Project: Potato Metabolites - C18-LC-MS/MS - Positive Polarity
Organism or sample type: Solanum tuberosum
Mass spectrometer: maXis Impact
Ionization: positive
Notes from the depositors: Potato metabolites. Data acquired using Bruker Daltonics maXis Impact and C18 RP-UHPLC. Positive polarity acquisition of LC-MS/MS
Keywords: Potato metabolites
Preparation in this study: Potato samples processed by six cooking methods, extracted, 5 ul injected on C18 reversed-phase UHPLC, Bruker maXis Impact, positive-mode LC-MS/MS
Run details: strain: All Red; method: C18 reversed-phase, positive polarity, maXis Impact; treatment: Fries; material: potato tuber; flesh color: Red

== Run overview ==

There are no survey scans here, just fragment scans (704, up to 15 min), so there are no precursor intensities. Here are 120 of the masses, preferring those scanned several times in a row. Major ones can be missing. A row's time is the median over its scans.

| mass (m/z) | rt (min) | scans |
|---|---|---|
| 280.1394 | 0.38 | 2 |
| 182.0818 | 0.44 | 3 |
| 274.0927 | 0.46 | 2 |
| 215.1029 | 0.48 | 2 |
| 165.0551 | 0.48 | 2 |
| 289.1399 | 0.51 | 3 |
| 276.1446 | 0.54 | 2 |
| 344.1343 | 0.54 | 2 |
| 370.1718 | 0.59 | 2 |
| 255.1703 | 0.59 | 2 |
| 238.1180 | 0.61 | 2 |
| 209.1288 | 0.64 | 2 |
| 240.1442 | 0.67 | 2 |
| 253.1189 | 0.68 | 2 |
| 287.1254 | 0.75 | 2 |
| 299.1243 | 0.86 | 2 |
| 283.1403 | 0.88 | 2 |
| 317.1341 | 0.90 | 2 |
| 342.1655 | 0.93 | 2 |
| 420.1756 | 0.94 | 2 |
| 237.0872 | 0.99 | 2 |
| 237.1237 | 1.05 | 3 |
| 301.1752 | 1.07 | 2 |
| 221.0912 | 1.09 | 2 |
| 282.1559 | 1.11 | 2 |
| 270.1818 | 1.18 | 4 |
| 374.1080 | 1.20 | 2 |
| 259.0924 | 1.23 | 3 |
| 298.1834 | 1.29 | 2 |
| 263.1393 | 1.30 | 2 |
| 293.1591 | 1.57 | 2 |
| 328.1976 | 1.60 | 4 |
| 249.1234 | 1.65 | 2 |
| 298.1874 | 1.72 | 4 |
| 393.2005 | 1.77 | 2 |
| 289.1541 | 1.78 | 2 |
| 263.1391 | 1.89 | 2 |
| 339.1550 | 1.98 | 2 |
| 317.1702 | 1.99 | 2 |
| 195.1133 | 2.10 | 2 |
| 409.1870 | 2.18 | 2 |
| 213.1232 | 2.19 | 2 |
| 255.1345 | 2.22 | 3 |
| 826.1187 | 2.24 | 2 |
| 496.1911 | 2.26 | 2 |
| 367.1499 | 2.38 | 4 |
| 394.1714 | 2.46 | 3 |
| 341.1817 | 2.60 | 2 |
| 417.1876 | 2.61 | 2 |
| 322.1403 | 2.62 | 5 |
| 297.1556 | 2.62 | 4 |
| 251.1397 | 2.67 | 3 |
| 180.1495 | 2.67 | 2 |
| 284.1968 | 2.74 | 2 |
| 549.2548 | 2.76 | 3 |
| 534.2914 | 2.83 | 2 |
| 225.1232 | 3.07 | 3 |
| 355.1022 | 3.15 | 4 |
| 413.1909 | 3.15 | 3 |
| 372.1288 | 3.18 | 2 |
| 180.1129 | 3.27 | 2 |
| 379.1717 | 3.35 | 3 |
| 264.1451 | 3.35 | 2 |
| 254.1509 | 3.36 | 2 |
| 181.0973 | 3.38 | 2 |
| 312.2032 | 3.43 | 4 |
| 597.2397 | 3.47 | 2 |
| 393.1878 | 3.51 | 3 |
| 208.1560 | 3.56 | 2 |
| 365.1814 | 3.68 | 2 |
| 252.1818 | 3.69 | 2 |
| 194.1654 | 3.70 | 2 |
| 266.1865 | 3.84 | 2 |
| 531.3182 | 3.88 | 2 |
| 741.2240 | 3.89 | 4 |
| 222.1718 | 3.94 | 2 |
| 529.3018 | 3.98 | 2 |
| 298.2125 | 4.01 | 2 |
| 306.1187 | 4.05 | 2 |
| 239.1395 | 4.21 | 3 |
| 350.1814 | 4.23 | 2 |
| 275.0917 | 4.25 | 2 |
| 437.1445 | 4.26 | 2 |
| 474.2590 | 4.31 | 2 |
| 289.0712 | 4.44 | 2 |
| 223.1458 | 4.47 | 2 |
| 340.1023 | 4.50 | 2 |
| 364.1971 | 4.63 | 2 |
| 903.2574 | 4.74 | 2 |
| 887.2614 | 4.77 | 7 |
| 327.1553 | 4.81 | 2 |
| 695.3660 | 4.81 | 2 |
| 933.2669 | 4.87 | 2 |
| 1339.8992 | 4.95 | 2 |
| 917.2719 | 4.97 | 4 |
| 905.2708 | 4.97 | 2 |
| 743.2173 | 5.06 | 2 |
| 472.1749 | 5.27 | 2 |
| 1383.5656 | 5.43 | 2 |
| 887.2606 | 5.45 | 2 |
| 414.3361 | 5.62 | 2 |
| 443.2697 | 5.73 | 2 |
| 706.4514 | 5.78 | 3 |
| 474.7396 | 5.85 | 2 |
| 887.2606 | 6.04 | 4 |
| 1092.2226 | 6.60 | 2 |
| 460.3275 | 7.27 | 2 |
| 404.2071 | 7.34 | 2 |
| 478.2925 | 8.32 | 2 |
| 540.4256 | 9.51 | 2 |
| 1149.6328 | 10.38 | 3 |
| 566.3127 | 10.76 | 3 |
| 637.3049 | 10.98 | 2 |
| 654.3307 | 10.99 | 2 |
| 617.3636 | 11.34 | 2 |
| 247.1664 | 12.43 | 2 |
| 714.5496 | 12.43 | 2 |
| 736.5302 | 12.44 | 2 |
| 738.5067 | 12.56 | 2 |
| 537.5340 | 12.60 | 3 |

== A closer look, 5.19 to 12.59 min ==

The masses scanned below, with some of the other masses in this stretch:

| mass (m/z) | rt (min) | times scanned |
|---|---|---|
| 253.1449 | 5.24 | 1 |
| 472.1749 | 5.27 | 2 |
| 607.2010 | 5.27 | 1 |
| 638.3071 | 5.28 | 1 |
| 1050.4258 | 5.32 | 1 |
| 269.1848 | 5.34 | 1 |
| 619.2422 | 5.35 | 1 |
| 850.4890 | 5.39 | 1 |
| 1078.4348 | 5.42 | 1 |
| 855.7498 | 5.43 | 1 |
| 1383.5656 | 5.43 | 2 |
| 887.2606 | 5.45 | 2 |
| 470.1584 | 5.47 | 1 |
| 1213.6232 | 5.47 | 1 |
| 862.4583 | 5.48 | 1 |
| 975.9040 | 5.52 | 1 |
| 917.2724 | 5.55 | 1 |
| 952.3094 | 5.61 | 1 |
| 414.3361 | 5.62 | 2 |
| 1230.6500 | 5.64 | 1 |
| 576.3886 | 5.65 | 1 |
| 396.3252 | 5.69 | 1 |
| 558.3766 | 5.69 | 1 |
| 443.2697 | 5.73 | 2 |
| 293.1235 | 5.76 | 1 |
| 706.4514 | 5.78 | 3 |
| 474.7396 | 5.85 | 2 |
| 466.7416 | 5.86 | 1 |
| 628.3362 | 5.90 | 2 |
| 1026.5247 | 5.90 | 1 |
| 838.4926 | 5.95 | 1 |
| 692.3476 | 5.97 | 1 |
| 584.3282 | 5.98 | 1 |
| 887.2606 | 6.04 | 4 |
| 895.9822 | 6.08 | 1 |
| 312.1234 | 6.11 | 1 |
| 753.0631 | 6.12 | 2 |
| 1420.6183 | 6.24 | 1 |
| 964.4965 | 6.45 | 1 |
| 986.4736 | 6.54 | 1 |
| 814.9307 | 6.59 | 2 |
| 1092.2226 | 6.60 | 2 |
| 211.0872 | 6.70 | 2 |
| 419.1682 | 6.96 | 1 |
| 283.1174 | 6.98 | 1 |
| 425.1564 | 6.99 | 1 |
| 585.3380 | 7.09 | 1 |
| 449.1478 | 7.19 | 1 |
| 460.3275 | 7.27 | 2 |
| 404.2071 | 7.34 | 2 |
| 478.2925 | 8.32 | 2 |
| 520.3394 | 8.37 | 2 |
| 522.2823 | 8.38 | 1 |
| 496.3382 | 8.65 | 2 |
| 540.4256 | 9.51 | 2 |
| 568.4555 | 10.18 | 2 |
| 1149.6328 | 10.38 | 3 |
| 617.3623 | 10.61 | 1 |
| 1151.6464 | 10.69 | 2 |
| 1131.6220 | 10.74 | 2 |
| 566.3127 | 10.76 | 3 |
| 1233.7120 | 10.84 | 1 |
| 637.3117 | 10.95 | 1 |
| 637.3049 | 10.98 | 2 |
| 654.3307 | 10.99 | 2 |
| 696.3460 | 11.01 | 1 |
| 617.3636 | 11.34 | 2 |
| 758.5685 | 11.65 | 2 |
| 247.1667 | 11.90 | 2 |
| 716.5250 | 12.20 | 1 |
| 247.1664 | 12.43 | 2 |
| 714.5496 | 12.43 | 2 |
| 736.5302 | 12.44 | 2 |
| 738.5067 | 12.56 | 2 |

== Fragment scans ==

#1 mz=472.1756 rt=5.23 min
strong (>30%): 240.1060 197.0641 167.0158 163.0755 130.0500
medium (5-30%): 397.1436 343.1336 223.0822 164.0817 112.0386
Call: Likely formula C20H29N3O8S ([M+H]+, ion C20H30N3O8S+).
Peak assignments: 397.1436: C18H25N2O6S+; 343.1336: C15H23N2O5S+; 223.0822: C8H15O7+; 167.0158: C8H7O2S+; 163.0755: C10H11O2+; 130.0500: C5H8NO3+; 112.0386: C5H6NO2+
Ranked candidates for C20H29N3O8S [M+H]+: CC(C)(C)c1cc(O)c(SCC(NC(=O)CCC(N)C(=O)O)C(=O)NCC(=O)O)cc1O (0.11); something else (0.89)

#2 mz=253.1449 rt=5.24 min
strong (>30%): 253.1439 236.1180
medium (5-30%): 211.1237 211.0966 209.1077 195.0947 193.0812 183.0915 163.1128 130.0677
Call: Best ion formula, uncertain: C15H17N4+.

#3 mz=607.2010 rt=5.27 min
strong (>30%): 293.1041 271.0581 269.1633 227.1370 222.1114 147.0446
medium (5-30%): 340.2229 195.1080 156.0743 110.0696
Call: Best ion formula, uncertain: C29H35O14+. This scan alone may not settle the call.

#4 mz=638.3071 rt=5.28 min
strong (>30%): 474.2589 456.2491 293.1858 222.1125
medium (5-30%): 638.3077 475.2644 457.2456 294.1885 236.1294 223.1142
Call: Tentatively O=C(CCc1ccc(O)c(O)c1)NCCCCN(CCCNC(=O)CCc1ccc(O)c(O)c1)C(=O)CCc1ccc(O)c(O)c1 (C34H43N3O9, [M+H]+). Likely class: Phenols.
Peak assignments: 638.3077: C34H44N3O9+ precursor; 474.2589: C25H36N3O6+; 456.2491: C25H34N3O5+; 293.1858: C16H25N2O3+; 236.1294: C13H18NO3+; 222.1125: C12H16NO3+
Ranked candidates for C34H43N3O9 [M+H]+: O=C(CCc1ccc(O)c(O)c1)NCCCCN(CCCNC(=O)CCc1ccc(O)c(O)c1)C(=O)CCc1ccc(O)c(O)c1 (0.58); something else (0.42)

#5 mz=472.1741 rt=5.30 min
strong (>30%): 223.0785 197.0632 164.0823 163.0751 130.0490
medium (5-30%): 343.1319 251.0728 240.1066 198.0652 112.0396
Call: [M+H]+ of C20H29N3O8S; a weak lead is CC(C)(C)c1cc(O)c(SCC(NC(=O)CCC(N)C(=O)O)C(=O)NCC(=O)O)cc1O or something close to it. Likely class: Carboxylic acids and derivatives.
Peak assignments: 343.1319: C15H23N2O5S+; 251.0728: C13H15O3S+; 223.0785: C12H15O2S+; 197.0632: C10H13O2S+; 164.0823: C8H10N3O+; 163.0751: C10H11O2+; 130.0490: C5H8NO3+; 112.0396: C5H6NO2+
Ranked candidates for C20H29N3O8S [M+H]+: CC(C)(C)c1cc(O)c(SCC(NC(=O)CCC(N)C(=O)O)C(=O)NCC(=O)O)cc1O (0.12); something else (0.88)

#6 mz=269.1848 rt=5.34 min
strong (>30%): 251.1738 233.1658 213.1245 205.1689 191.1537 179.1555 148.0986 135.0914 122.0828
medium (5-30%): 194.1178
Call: Likely formula C14H24N2O3 ([M+H]+, ion C14H25N2O3+).
Peak assignments: 251.1738: C14H23N2O2+; 233.1658: C14H21N2O+; 213.1245: C10H17N2O3+; 205.1689: C13H21N2+; 194.1178: C11H16NO2+; 191.1537: C12H19N2+; 179.1555: C11H19N2+; 148.0986: C9H12N2+•; 135.0914: C8H11N2+; 122.0828: C7H10N2+•

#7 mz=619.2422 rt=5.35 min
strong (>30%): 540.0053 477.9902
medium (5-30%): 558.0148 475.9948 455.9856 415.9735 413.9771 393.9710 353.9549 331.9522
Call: No annotation.

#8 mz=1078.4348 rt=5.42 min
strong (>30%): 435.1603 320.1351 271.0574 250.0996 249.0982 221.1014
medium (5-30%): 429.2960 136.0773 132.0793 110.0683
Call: Unknown.

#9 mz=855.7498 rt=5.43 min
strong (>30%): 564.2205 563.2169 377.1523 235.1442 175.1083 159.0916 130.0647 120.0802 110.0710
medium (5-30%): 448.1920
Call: By mass alone: 130.0647 C9H8N+.

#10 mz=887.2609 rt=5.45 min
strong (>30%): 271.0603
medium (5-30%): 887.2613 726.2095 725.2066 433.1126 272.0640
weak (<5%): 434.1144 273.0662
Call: Likely formula C42H47O21 ([M]+, ion C42H47O21+).
Peak assignments: 887.2613: C42H47O21+ precursor; 725.2066: C36H37O16+; 433.1126: C21H21O10+; 271.0603: C15H11O5+
Ranked candidates for C42H47O21 [M]+: Pelargonidin 3-(4'''-p-coumarylrutinoside)-5-glucoside, CC1OC(OCC2OC(Oc3cc4c(OC5OC(CO)C(O)C(O)C5O)cc(O)cc4[o+]c3-c3ccc(O)cc3)C(O)C(O)C2O)C(O)C(O)C1OC(=O)C=Cc1ccc(O)cc1 (0.46); something else (0.54)

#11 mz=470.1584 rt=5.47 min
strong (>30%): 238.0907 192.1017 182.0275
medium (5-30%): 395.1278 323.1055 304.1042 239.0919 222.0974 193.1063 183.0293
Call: Likely formula C20H27N3O8S ([M+H]+, ion C20H28N3O8S+).
Peak assignments: 395.1278: C18H23N2O6S+; 323.1055: C15H19N2O4S+; 222.0974: C8H16NO6+; 192.1017: C11H14NO2+; 182.0275: C8H8NO2S+

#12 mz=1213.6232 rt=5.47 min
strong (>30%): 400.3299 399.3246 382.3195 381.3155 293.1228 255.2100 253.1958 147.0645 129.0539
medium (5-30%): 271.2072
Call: Likely formula C57H96O27 ([M+H]+, ion C57H97O27+). Likely class: Steroids and steroid derivatives.
Peak assignments: 399.3246: C27H43O2+; 381.3155: C27H41O+; 293.1228: C12H21O8+; 271.2072: C19H27O+; 255.2100: C19H27+; 253.1958: C19H25+; 147.0645: C6H11O4+; 129.0539: C6H9O3+

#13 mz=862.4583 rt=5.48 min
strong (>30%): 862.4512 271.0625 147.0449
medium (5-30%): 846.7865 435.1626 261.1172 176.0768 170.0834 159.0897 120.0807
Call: By mass alone: 120.0807 C8H10N+.

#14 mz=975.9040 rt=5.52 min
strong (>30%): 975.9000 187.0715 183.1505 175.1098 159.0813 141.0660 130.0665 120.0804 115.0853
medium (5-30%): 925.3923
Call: By mass alone: 120.0804 C8H10N+, 115.0853 C5H11N2O+.

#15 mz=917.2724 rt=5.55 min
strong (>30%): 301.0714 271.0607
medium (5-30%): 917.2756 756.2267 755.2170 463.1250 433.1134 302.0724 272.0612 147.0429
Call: Likely formula C43H49O22 ([M]+, ion C43H49O22+).
Peak assignments: 917.2756: C43H49O22+ precursor; 755.2170: C37H39O17+; 463.1250: C22H23O11+; 433.1134: C21H21O10+; 301.0714: C16H13O6+; 271.0607: C15H11O5+; 147.0429: C9H7O2+
Ranked candidates for C43H49O22 [M]+: Pelargonidin 3-(4'''-feruloylrutinoside)-5-glucoside, COc1cc(C=CC(=O)OC2C(C)OC(OCC3OC(Oc4cc5c(OC6OC(CO)C(O)C(O)C6O)cc(O)cc5[o+]c4-c4ccc(O)cc4)C(O)C(O)C3O)C(O)C2O)ccc1O (0.27); something else (0.73)

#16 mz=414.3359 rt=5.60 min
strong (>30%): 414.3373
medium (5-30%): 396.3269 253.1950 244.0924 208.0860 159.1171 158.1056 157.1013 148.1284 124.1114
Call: [M+H]+ of C27H43NO2; a weak lead is Solasodine, CC1CCC2(NC1)OC1CC3C4CC=C5CC(O)CCC5(C)C4CCC3(C)C1C2C or something close to it.

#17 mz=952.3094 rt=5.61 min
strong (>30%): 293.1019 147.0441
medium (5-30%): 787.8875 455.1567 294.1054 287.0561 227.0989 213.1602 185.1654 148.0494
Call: Best ion formula, uncertain: C43H54NO23+.
Peak assignments: 293.1019: C15H17O6+; 287.0561: C15H11O6+; 147.0441: C9H7O2+
Ranked candidates for C43H50O23 [M+NH4]+: COc1cc(C2Oc3cc(O)cc(OC4OC(CO)C(O)C(O)C4O)c3C=C2OC2OC(COC3OC(C)C(OC(=O)C=Cc4ccc(O)cc4)C(O)C3O)C(O)C(O)C2O)cc(O)c1O (0.10); COc1cc(C2Oc3cc(O)cc(OC4OC(CO)C(O)C(O)C4O)c3C=C2OC2OC(COC(=O)C=Cc3ccc(O)cc3)C(O)C(O)C2OC2OC(CO)C(O)C(O)C2O)ccc1O (0.04); COc1cc(C2=C(OC3OC(COC4OC(C)C(OC(=O)C=Cc5ccc(O)cc5)C(O)C4O)C(O)C(O)C3O)C=C3C(OC4OC(CO)C(O)C(O)C4O)=CC(O)=CC3O2)cc(O)c1O (0.04); something else (0.82)

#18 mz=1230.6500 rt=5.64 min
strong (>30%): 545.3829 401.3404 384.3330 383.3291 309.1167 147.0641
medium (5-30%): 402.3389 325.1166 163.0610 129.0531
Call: Ion formula C57H100NO27+; adduct and structure open. Likely class: Steroids and steroid derivatives.
Peak assignments: 402.3389: C26H44NO2+; 401.3404: C27H45O2+; 383.3291: C27H43O+; 325.1166: C15H19NO7+•; 309.1167: C12H21O9+; 163.0610: C6H11O5+; 147.0641: C6H11O4+

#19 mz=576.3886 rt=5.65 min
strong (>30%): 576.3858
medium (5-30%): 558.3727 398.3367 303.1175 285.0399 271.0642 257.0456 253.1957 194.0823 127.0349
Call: Best ion formula, uncertain: C33H54NO7+.

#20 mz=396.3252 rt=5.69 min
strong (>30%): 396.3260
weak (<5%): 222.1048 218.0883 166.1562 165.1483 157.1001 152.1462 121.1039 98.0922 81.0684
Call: Best ion formula, uncertain: C27H42NO+. This scan alone may not settle the call.

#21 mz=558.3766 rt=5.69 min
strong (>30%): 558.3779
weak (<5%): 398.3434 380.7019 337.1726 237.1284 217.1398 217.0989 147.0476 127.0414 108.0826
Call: Best ion formula, uncertain: C33H52NO6+. This scan alone may not settle the call.

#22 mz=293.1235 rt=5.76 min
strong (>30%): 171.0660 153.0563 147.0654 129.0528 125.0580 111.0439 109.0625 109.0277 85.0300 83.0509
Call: Best ion formula, uncertain: C12H21O8+. This scan alone may not settle the call. Some main peaks are unassigned, so the spectrum may be mixed.

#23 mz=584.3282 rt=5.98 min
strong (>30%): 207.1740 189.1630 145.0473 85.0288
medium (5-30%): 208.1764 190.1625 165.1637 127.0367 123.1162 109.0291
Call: By mass alone: 165.1637 C12H21+, 109.0291 C6H5O2+, 85.0288 C4H5O2+.

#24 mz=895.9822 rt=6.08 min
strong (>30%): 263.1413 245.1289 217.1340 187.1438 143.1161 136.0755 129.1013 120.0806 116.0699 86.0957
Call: By mass alone: 120.0806 C8H10N+, 116.0699 C5H10NO2+, 86.0957 C5H12N+.

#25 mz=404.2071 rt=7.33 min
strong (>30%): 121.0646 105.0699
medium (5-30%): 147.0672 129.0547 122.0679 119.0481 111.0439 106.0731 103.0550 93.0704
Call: Likely formula C22H26O6 ([M+NH4]+, ion C22H30NO6+).
Peak assignments: 129.0547: C6H9O3+; 121.0646: C8H9O+; 119.0481: C8H7O+; 111.0439: C6H7O2+; 105.0699: C8H9+; 103.0550: C8H7+; 93.0704: C7H9+
Ranked candidates for C22H26O6 [M+NH4]+: Cc1ccc(C2OC3COC(c4ccc(C)cc4)OC3C(C(O)CO)O2)cc1 (0.47); Cc1ccc(C2OCC(C(O)C(O)C3COC(c4ccc(C)cc4)O3)O2)cc1 (0.09); Cc1ccccc1C1OC2COC(c3ccccc3C)OC2C(C(O)CO)O1 (0.04); Cc1ccc(C2OCC(C3OC(c4ccc(C)cc4)OC3C(O)CO)O2)cc1 (0.03); something else (0.37)

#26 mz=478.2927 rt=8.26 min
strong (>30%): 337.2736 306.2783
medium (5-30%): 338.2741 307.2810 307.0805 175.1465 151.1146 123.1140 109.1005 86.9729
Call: Fragments are those of a lysophosphatidylethanolamine. Mass fits LPE 18:2, C23H44NO7P, as [M+H]+.
Peak assignments: 337.2736: C21H37O3+; 306.2783: C20H36NO+; 109.1005: C8H13+

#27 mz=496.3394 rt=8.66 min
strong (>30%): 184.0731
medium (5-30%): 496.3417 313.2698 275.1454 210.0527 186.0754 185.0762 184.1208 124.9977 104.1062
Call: Fragments are those of a lysophosphatidylcholine. Mass fits LPC 16:0, C24H50NO7P, as [M+H]+.
Peak assignments: 496.3417: C24H51NO7P+ precursor; 210.0527: C6H13NO5P+; 186.0754: C8H12NO4+; 184.0731: C5H15NO4P+; 104.1062: C5H14NO+

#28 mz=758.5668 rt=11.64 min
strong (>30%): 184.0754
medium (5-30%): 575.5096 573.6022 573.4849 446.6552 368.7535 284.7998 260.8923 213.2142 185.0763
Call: [M+H]+ of PC 34:2, C42H80NO8P.
Peak assignments: 573.4849: C37H65O4+; 184.0754: C12H10NO+

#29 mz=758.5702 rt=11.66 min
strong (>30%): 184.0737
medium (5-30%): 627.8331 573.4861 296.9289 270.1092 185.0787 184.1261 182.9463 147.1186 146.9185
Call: Lipid: PC 34:2 (C42H80NO8P, [M+H]+). Only the total of carbons and double bonds is known.
Peak assignments: 573.4861: C37H65O4+; 270.1092: C9H21NO6P+; 184.0737: C5H15NO4P+

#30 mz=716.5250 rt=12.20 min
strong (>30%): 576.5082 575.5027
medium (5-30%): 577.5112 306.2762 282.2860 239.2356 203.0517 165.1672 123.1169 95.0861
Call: phosphatidylethanolamine; PE 34:2; C39H74NO8P; [M+H]+.
Peak assignments: 575.5027: C37H67O4+; 239.2356: C16H31O+; 123.1169: C9H15+; 95.0861: C7H11+

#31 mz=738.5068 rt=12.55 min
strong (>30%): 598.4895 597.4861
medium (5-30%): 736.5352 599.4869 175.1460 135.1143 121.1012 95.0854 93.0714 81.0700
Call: Fragments are those of a phosphatidylethanolamine. Mass fits PE 36:5, C41H72NO8P, as [M+H]+.
Peak assignments: 597.4861: C39H65O4+; 121.1012: C9H13+; 95.0854: C7H11+; 81.0700: C6H9+

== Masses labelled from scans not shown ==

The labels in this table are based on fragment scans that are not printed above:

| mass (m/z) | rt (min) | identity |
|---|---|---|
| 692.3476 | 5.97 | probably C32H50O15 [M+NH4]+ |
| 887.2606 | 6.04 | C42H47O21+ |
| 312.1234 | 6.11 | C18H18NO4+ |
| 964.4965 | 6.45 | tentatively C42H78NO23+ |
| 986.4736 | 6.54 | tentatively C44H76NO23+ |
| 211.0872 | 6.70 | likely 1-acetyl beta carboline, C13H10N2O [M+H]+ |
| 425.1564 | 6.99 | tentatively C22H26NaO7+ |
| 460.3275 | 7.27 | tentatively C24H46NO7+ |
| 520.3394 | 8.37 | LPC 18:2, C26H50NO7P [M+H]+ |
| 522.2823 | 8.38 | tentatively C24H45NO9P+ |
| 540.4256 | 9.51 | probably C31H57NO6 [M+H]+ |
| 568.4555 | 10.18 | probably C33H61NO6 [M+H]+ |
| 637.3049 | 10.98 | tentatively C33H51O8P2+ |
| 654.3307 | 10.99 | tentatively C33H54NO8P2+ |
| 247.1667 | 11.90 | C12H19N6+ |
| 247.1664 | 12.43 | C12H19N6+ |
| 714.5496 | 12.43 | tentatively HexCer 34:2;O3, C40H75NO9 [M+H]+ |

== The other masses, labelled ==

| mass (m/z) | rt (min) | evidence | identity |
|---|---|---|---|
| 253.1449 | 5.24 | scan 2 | tentatively C15H17N4+ |
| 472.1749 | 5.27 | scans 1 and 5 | tentatively CC(C)(C)c1cc(O)c(SCC(NC(=O)CCC(N)C(=O)O)C(=O)NCC(=O)O)cc1O or an isomer, C20H29N3O8S [M+H]+ |
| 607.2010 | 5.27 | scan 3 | tentatively C29H35O14+ |
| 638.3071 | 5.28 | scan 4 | tentatively O=C(CCc1ccc(O)c(O)c1)NCCCCN(CCCNC(=O)CCc1ccc(O)c(O)c1)C(=O)CCc1ccc(O)c(O)c1, C34H43N3O9 [M+H]+ |
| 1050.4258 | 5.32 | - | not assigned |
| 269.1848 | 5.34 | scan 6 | probably C14H24N2O3 [M+H]+ |
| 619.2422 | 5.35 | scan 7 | not assigned |
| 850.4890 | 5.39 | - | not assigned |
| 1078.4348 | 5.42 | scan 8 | not assigned |
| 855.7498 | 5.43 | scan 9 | not assigned |
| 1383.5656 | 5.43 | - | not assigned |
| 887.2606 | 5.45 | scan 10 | probably C42H47O21 [M]+ |
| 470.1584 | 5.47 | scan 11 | probably C20H27N3O8S [M+H]+ |
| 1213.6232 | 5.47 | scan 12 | probably C57H96O27 [M+H]+ |
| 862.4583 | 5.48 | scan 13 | not assigned |
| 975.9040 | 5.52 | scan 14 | not assigned |
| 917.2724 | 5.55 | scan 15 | probably C43H49O22 [M]+ |
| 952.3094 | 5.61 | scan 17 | tentatively C43H54NO23+ |
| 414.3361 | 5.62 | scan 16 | tentatively Solasodine or an isomer, C27H43NO2 [M+H]+ |
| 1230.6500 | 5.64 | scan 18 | C57H100NO27+ |
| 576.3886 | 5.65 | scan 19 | tentatively C33H54NO7+ |
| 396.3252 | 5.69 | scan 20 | tentatively C27H42NO+ |
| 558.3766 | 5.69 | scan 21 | tentatively C33H52NO6+ |
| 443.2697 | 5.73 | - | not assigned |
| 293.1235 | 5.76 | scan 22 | tentatively C12H21O8+ (the spectrum may be mixed) |
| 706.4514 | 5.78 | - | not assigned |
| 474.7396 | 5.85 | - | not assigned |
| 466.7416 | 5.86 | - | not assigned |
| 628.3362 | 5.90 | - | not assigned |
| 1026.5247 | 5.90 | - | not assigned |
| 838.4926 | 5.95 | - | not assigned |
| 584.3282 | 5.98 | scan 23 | not assigned |
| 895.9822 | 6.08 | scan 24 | not assigned |
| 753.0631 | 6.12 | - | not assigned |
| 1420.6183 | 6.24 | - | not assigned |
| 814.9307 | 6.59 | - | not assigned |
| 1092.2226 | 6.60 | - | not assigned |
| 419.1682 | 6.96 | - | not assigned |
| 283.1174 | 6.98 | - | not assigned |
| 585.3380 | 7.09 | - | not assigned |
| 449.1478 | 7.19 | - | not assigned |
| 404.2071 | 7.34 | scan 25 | probably C22H26O6 [M+NH4]+ |
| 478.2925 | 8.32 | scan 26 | LPE 18:2, C23H44NO7P [M+H]+ |
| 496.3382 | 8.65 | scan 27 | LPC 16:0, C24H50NO7P [M+H]+ |
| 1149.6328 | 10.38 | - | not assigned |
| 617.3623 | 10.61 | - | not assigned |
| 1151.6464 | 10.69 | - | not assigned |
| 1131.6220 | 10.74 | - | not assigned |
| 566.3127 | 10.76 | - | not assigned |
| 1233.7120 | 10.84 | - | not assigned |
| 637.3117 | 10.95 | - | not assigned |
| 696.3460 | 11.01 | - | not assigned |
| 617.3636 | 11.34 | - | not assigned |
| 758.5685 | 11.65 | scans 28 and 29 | PC 34:2, C42H80NO8P [M+H]+ |
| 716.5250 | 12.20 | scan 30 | PE 34:2, C39H74NO8P [M+H]+ |
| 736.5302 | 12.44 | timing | probably [M+Na]+ of the molecule that gives 714.5496 (tentatively HexCer 34:2;O3) |
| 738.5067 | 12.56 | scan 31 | PE 36:5, C41H72NO8P [M+H]+ |

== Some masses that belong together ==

- At 12.43 min, 2 masses probably come from one molecule, tentatively HexCer 34:2;O3 (C40H75NO9): 714.5496 [M+H]+ and 736.5302 [M+Na]+.